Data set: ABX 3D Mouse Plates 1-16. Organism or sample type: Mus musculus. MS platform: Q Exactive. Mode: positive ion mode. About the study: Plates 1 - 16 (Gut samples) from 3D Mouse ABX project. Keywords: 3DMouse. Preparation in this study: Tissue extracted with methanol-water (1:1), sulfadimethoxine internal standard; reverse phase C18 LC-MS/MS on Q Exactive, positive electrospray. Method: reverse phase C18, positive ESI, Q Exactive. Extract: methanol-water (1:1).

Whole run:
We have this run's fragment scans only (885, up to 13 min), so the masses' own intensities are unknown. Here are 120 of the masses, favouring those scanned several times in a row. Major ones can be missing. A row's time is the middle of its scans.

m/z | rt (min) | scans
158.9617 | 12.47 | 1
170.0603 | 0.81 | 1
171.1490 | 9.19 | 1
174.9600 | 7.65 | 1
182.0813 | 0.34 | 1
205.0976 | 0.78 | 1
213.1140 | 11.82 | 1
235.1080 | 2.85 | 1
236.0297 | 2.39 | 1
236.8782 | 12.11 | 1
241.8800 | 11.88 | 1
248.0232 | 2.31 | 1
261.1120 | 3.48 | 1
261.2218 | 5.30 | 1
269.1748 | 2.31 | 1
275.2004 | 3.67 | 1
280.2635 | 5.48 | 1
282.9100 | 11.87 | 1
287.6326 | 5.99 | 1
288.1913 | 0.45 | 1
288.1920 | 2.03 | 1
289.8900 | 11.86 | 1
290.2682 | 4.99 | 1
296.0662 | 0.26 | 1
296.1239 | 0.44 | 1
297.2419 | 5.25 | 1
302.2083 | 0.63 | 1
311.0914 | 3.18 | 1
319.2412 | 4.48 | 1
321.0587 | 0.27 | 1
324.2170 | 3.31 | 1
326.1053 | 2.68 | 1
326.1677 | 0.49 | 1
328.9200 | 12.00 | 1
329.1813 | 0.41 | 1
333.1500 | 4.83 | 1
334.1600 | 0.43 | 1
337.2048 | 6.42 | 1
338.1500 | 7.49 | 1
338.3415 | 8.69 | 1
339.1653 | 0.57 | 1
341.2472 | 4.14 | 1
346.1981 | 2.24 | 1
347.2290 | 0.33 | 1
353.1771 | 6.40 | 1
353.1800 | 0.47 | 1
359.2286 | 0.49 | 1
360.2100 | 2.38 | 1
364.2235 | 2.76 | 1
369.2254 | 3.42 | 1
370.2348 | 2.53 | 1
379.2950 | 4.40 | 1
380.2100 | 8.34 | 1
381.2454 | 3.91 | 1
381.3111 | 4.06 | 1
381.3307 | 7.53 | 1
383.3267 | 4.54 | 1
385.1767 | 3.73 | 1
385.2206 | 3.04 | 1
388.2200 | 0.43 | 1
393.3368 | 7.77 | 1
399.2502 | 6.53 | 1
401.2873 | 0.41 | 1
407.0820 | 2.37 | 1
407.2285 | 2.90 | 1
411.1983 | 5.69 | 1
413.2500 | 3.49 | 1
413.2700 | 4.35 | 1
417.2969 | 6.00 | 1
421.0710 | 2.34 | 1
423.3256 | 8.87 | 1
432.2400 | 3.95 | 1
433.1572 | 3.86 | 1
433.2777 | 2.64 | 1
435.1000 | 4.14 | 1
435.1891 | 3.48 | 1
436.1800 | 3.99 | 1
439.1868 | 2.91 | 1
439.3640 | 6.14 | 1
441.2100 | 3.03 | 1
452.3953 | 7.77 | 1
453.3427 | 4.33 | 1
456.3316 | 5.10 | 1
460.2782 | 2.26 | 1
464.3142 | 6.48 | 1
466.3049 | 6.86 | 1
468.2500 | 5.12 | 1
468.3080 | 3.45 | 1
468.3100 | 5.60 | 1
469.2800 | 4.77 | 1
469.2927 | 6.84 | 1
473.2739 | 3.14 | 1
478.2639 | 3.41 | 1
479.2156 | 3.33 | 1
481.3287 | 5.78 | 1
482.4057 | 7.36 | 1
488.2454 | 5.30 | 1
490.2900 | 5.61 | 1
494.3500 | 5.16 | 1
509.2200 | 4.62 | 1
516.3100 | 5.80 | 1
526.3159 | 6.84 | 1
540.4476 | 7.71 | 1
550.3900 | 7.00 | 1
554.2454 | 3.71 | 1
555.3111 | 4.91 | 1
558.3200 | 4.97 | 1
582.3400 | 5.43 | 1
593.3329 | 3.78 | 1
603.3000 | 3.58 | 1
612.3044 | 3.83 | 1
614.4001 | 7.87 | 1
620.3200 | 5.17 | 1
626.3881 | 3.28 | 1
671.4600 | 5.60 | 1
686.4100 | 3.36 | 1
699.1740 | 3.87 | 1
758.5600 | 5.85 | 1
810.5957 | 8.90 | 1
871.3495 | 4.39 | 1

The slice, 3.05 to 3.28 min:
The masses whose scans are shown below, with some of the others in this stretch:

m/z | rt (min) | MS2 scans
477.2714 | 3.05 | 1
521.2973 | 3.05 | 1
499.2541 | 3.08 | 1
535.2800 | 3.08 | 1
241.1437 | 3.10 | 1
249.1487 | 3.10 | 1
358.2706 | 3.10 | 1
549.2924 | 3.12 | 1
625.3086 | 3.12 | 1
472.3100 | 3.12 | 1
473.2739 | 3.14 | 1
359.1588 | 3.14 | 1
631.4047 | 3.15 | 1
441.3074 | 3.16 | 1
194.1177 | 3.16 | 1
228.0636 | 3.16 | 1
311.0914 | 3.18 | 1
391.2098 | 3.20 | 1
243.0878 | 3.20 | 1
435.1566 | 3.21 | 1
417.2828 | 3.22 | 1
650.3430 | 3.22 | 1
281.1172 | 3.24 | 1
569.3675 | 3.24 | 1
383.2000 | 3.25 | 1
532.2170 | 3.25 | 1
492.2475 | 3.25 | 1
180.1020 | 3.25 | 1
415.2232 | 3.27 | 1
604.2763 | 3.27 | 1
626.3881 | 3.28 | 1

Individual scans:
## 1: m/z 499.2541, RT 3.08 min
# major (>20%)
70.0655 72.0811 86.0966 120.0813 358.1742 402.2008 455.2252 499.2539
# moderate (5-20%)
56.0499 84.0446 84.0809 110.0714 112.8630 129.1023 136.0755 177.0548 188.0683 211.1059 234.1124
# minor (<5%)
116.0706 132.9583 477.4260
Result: C24H36N4NaO6+; most likely C24H36N4O6 as [M+Na]+. No structure assigned. A better scan would help confirm this.
Candidates for C24H36N4O6 [M+Na]+, with the chance of each:
- CCC(C)C(N)C(=O)NC(C(=O)NC(Cc1ccccc1)C(=O)N1CCCC1C(=O)O)C(C)O (in silico) 0.08
- CCC(C)C(NC(=O)C(N)C(C)O)C(=O)NC(Cc1ccccc1)C(=O)N1CCCC1C(=O)O (in silico) 0.03
- not listed 0.89

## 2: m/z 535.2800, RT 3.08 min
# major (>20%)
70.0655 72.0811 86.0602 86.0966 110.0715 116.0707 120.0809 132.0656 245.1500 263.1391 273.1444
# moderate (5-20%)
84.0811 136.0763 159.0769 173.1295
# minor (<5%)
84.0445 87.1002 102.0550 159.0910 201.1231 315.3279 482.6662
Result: Formula candidates: C31H39N2O6+, score 0.45. Low-mass fragments fit 132.0656 C5H10NO3+, 120.0809 C8H10N+, 116.0707 C5H10NO2+, 86.0966 C5H12N+, 70.0655 C4H8N+. Commonly read as 120.0809 (phenylalanine immonium), 86.0966 (leucine or isoleucine immonium), 70.0655 (proline immonium), though other structures fit.

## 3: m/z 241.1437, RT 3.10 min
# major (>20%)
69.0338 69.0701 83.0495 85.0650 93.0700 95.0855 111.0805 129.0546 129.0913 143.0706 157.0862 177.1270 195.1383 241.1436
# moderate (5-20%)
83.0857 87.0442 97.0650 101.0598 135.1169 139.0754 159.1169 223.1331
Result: Assigned product ions: 195.1383 C12H19O2+, 129.0913 C7H13O2+, 111.0805 C7H11O+. C13H21O4+; most likely C13H20O4 as [M+H]+. No structure assigned.

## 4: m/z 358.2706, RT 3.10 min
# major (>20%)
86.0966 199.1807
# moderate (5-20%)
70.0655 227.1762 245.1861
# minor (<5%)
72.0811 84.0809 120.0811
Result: C18H36N3O4+; most likely C18H35N3O4 as [M+H]+. No structure assigned.
Candidates for C18H35N3O4 [M+H]+, with the chance of each:
- Leu-leu-leu, CC(C)CC(N)C(=O)NC(CC(C)C)C(=O)NC(CC(C)C)C(=O)O 0.15
- Ile-Ile-Ile, CCC(C)C(N)C(=O)NC(C(=O)NC(C(=O)O)C(C)CC)C(C)CC 0.04
- not listed 0.81

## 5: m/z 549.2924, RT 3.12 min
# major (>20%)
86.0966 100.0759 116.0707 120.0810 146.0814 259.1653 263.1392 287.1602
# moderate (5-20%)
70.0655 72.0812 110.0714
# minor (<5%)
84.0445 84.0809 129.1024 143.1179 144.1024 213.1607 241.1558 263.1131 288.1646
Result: Fragment formulas: 263.1392 C14H19N2O3+, 259.1653 C12H23N2O4+, 146.0814 C6H12NO3+, 116.0707 C5H10NO2+. Composition C27H41N4O8+; not identified further. Class: Carboxylic acids and derivatives.

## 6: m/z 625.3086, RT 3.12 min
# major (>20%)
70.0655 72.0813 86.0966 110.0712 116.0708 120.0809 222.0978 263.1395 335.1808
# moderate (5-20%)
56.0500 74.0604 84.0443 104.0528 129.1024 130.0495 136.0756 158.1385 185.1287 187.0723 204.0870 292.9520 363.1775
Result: Peaks explained: 222.0978 C8H16NO6+, 86.0966 C5H12N+. Best ion formula, uncertain: C29H45N4O11+.

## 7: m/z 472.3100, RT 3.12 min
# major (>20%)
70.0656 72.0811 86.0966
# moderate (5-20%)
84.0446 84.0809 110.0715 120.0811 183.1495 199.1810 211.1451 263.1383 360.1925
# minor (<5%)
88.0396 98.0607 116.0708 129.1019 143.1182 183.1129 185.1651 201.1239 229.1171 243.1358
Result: Low-mass fragments fit 120.0811 C8H10N+, 110.0715 C5H8N3+, 86.0966 C5H12N+, 72.0811 C4H10N+, 70.0656 C4H8N+. Commonly read as 86.0966 (leucine or isoleucine immonium), 70.0656 (proline immonium), though other structures fit.

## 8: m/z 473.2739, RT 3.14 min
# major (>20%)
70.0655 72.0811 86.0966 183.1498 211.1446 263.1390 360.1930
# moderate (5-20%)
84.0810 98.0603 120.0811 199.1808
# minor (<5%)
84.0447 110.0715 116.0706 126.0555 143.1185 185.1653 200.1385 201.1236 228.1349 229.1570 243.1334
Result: C25H37N4O5+; most likely C25H36N4O5 as [M+H]+. No structure assigned. Class: Polypeptides.
Candidates for C25H36N4O5 [M+H]+, with the chance of each:
- CCC(C)C(N)C(=O)N1CCCC1C(=O)N1CCCC1C(=O)NC(Cc1ccccc1)C(=O)O (in silico) 0.12
- CC(C)CC(N)C(=O)N1CCCC1C(=O)N1CCCC1C(=O)NC(Cc1ccccc1)C(=O)O (in silico) 0.06
- not listed 0.82

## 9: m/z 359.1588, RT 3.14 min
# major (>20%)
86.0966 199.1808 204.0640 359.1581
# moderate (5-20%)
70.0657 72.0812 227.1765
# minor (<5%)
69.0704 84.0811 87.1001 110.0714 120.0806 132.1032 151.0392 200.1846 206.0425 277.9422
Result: C17H24N2NaO5+; most likely C17H24N2O5 as [M+Na]+. No structure assigned.

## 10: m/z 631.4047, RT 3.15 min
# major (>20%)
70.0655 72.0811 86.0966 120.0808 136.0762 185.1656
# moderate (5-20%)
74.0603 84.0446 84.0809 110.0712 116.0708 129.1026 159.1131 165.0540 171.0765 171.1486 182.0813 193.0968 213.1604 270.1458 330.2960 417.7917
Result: C29H55N6O9+; most likely C29H54N6O9 as [M+H]+. No structure assigned.

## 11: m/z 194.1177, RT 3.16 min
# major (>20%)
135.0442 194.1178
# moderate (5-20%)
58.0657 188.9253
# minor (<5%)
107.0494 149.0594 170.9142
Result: [M]+ of C11H16NO2; best candidate, uncertain: (4-carboxyphenyl)methyl-trimethylazanium, C[N+](C)(C)Cc1ccc(C(=O)O)cc1.
Candidates for C11H16NO2 [M]+, with the chance of each:
- (4-carboxyphenyl)methyl-trimethylazanium, C[N+](C)(C)Cc1ccc(C(=O)O)cc1 0.57
- (3-carboxyphenyl)methyl-trimethylazanium, C[N+](C)(C)Cc1cccc(C(=O)O)c1 0.06
- not listed 0.37

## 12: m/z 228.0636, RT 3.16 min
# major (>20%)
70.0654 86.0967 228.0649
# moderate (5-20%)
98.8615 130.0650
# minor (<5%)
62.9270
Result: Formula candidates: C6H15NO6P+, score 0.12. Low-mass fragments fit 130.0650 C9H8N+, 86.0967 C5H12N+, 70.0654 C4H8N+. Commonly read as 86.0967 (leucine or isoleucine immonium), 70.0654 (proline immonium), though other structures fit.

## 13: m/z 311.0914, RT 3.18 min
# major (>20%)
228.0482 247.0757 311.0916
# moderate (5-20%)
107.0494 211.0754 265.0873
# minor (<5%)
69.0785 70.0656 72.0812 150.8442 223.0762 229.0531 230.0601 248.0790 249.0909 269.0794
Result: C18H15O5+; most likely C18H14O5 as [M+H]+. No structure assigned.

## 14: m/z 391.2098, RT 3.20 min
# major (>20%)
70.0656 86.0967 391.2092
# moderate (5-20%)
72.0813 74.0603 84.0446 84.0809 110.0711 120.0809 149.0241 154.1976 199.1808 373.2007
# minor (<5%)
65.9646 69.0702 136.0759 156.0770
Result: Formula candidates: C18H27N6O4+, score 0.16. Losses from the precursor: H2O to 373.2007. Low-mass fragments fit 120.0809 C8H10N+, 110.0711 C5H8N3+, 86.0967 C5H12N+, 84.0809 C5H10N+, 70.0656 C4H8N+. Commonly read as 120.0809 (phenylalanine immonium), 110.0711 (histidine immonium), 86.0967 (leucine or isoleucine immonium), though other structures fit.

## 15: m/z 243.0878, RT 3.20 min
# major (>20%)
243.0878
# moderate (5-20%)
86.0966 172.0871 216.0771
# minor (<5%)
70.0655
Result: Fragment formulas: 216.0771 C11H10N3O2+, 172.0871 C10H10N3+. Likely lumichrome, Cc1cc2nc3[nH]c(=O)[nH]c(=O)c3nc2cc1C (C12H10N4O2, [M+H]+). Class: Pteridines and derivatives.
Candidates for C12H10N4O2 [M+H]+, with the chance of each:
- lumichrome, Cc1cc2nc3[nH]c(=O)[nH]c(=O)c3nc2cc1C 0.88
- not listed 0.12

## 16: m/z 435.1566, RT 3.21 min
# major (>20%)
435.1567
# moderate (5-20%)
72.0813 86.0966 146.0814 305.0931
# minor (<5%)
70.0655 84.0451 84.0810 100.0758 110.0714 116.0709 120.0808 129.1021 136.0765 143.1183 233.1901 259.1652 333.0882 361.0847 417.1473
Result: C19H28N2NaO6S+; most likely C19H28N2O6S as [M+Na]+. No structure assigned. A better scan would help confirm this.
Candidates for C19H28N2O6S [M+Na]+, with the chance of each:
- CC(C)(CO)C(O)C(=O)NCCC(=O)NCCSC(=O)C(O)c1ccccc1 (in silico) 0.13
- CC(C)(CO)C(O)C(=O)NCCC(=O)NCCSC(=O)Cc1ccc(O)cc1 (in silico) 0.04
- not listed 0.83

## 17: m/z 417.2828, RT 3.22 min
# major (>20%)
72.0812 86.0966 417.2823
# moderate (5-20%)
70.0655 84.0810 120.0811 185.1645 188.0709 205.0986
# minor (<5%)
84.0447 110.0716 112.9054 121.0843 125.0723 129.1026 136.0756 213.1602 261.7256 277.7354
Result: Formula candidates: C18H37N6O5+, score 0.15. Low-mass fragments fit 120.0811 C8H10N+, 86.0966 C5H12N+, 84.0810 C5H10N+, 72.0812 C4H10N+, 70.0655 C4H8N+. Commonly read as 120.0811 (phenylalanine immonium), 86.0966 (leucine or isoleucine immonium), 70.0655 (proline immonium), though other structures fit.

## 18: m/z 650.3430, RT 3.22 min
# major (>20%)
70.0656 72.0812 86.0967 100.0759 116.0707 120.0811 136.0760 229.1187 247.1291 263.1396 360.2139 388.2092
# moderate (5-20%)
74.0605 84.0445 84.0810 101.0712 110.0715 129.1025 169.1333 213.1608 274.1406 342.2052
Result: Assigned product ions: 247.1291 C10H19N2O5+, 100.0759 C5H10NO+, 86.0967 C5H12N+. C31H48N5O10+; most likely C31H47N5O10 as [M+H]+. No structure assigned.

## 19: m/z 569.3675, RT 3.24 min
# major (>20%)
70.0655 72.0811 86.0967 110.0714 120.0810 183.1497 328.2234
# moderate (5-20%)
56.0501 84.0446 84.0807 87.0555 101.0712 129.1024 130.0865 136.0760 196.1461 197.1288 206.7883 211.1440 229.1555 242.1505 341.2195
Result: Peaks explained: 86.0967 C5H12N+, 72.0811 C4H10N+, 70.0655 C4H8N+. C27H49N6O7+; most likely C27H48N6O7 as [M+H]+. No structure assigned.

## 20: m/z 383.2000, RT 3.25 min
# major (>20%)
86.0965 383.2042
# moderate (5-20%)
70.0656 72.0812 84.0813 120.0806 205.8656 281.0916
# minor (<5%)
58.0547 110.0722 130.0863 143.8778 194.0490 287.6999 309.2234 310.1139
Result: Formula candidates: C19H31N2O4S+, score 0.27. Low-mass fragments fit 120.0806 C8H10N+, 86.0965 C5H12N+, 84.0813 C5H10N+, 72.0812 C4H10N+, 70.0656 C4H8N+. Commonly read as 120.0806 (phenylalanine immonium), 86.0965 (leucine or isoleucine immonium), 84.0813 (lysine or pipecolate immonium), though other structures fit.

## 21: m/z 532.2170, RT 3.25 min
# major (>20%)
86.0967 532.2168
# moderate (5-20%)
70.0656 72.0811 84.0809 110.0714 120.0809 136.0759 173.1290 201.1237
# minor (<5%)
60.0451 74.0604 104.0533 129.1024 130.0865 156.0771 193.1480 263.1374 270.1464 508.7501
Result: Low-mass fragments fit 173.1290 C8H17N2O2+, 120.0809 C8H10N+, 86.0967 C5H12N+, 72.0811 C4H10N+, 70.0656 C4H8N+. Commonly read as 120.0809 (phenylalanine immonium), 86.0967 (leucine or isoleucine immonium), 70.0656 (proline immonium), though other structures fit.

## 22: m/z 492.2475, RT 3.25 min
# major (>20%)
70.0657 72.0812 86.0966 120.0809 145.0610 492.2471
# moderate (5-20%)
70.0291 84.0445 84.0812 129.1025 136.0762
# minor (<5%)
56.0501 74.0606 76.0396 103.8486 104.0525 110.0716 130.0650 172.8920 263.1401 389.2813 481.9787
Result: Best ion formula, uncertain: C26H35N3NaO5+. This ion alone may not settle the call.

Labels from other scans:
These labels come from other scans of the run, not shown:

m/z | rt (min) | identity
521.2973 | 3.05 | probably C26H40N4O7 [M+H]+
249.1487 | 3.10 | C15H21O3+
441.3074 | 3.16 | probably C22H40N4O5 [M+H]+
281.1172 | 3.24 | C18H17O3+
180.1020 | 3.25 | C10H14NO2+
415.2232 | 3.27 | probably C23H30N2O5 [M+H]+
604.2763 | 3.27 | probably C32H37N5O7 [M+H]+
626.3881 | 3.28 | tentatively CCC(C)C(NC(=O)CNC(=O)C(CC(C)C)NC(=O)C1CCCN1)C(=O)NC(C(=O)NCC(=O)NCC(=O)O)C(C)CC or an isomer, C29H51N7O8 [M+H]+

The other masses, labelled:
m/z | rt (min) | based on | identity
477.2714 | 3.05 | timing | probably [M+H]+ of the molecule that gives 499.2541 (C24H36N4O6)
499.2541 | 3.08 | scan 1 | probably C24H36N4O6 [M+Na]+
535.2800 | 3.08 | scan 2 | not assigned
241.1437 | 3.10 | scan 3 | probably C13H20O4 [M+H]+
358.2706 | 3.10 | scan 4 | probably C18H35N3O4 [M+H]+
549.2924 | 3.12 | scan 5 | C27H41N4O8+
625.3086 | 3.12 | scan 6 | tentatively C29H45N4O11+
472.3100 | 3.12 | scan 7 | not assigned
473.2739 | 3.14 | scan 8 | probably C25H36N4O5 [M+H]+
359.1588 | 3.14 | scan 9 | probably C17H24N2O5 [M+Na]+
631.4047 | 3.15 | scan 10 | probably C29H54N6O9 [M+H]+
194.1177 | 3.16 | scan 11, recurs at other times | tentatively (4-carboxyphenyl)methyl-trimethylazanium, C11H16NO2 [M]+, usually a lab contaminant (perhaps background, or a peak's tail)
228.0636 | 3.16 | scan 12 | not assigned
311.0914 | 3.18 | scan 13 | probably C18H14O5 [M+H]+
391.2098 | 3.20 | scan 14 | not assigned
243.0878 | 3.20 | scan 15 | likely lumichrome, C12H10N4O2 [M+H]+
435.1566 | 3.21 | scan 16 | probably C19H28N2O6S [M+Na]+
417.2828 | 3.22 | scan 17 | not assigned
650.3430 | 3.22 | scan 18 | probably C31H47N5O10 [M+H]+
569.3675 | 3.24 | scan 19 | probably C27H48N6O7 [M+H]+
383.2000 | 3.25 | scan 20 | not assigned
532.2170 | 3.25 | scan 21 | not assigned
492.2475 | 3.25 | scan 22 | tentatively C26H35N3NaO5+

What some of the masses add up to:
- At 3.08 min, 2 masses probably come from one molecule, C24H36N4O6: 499.2541 [M+Na]+ and 477.2714 [M+H]+.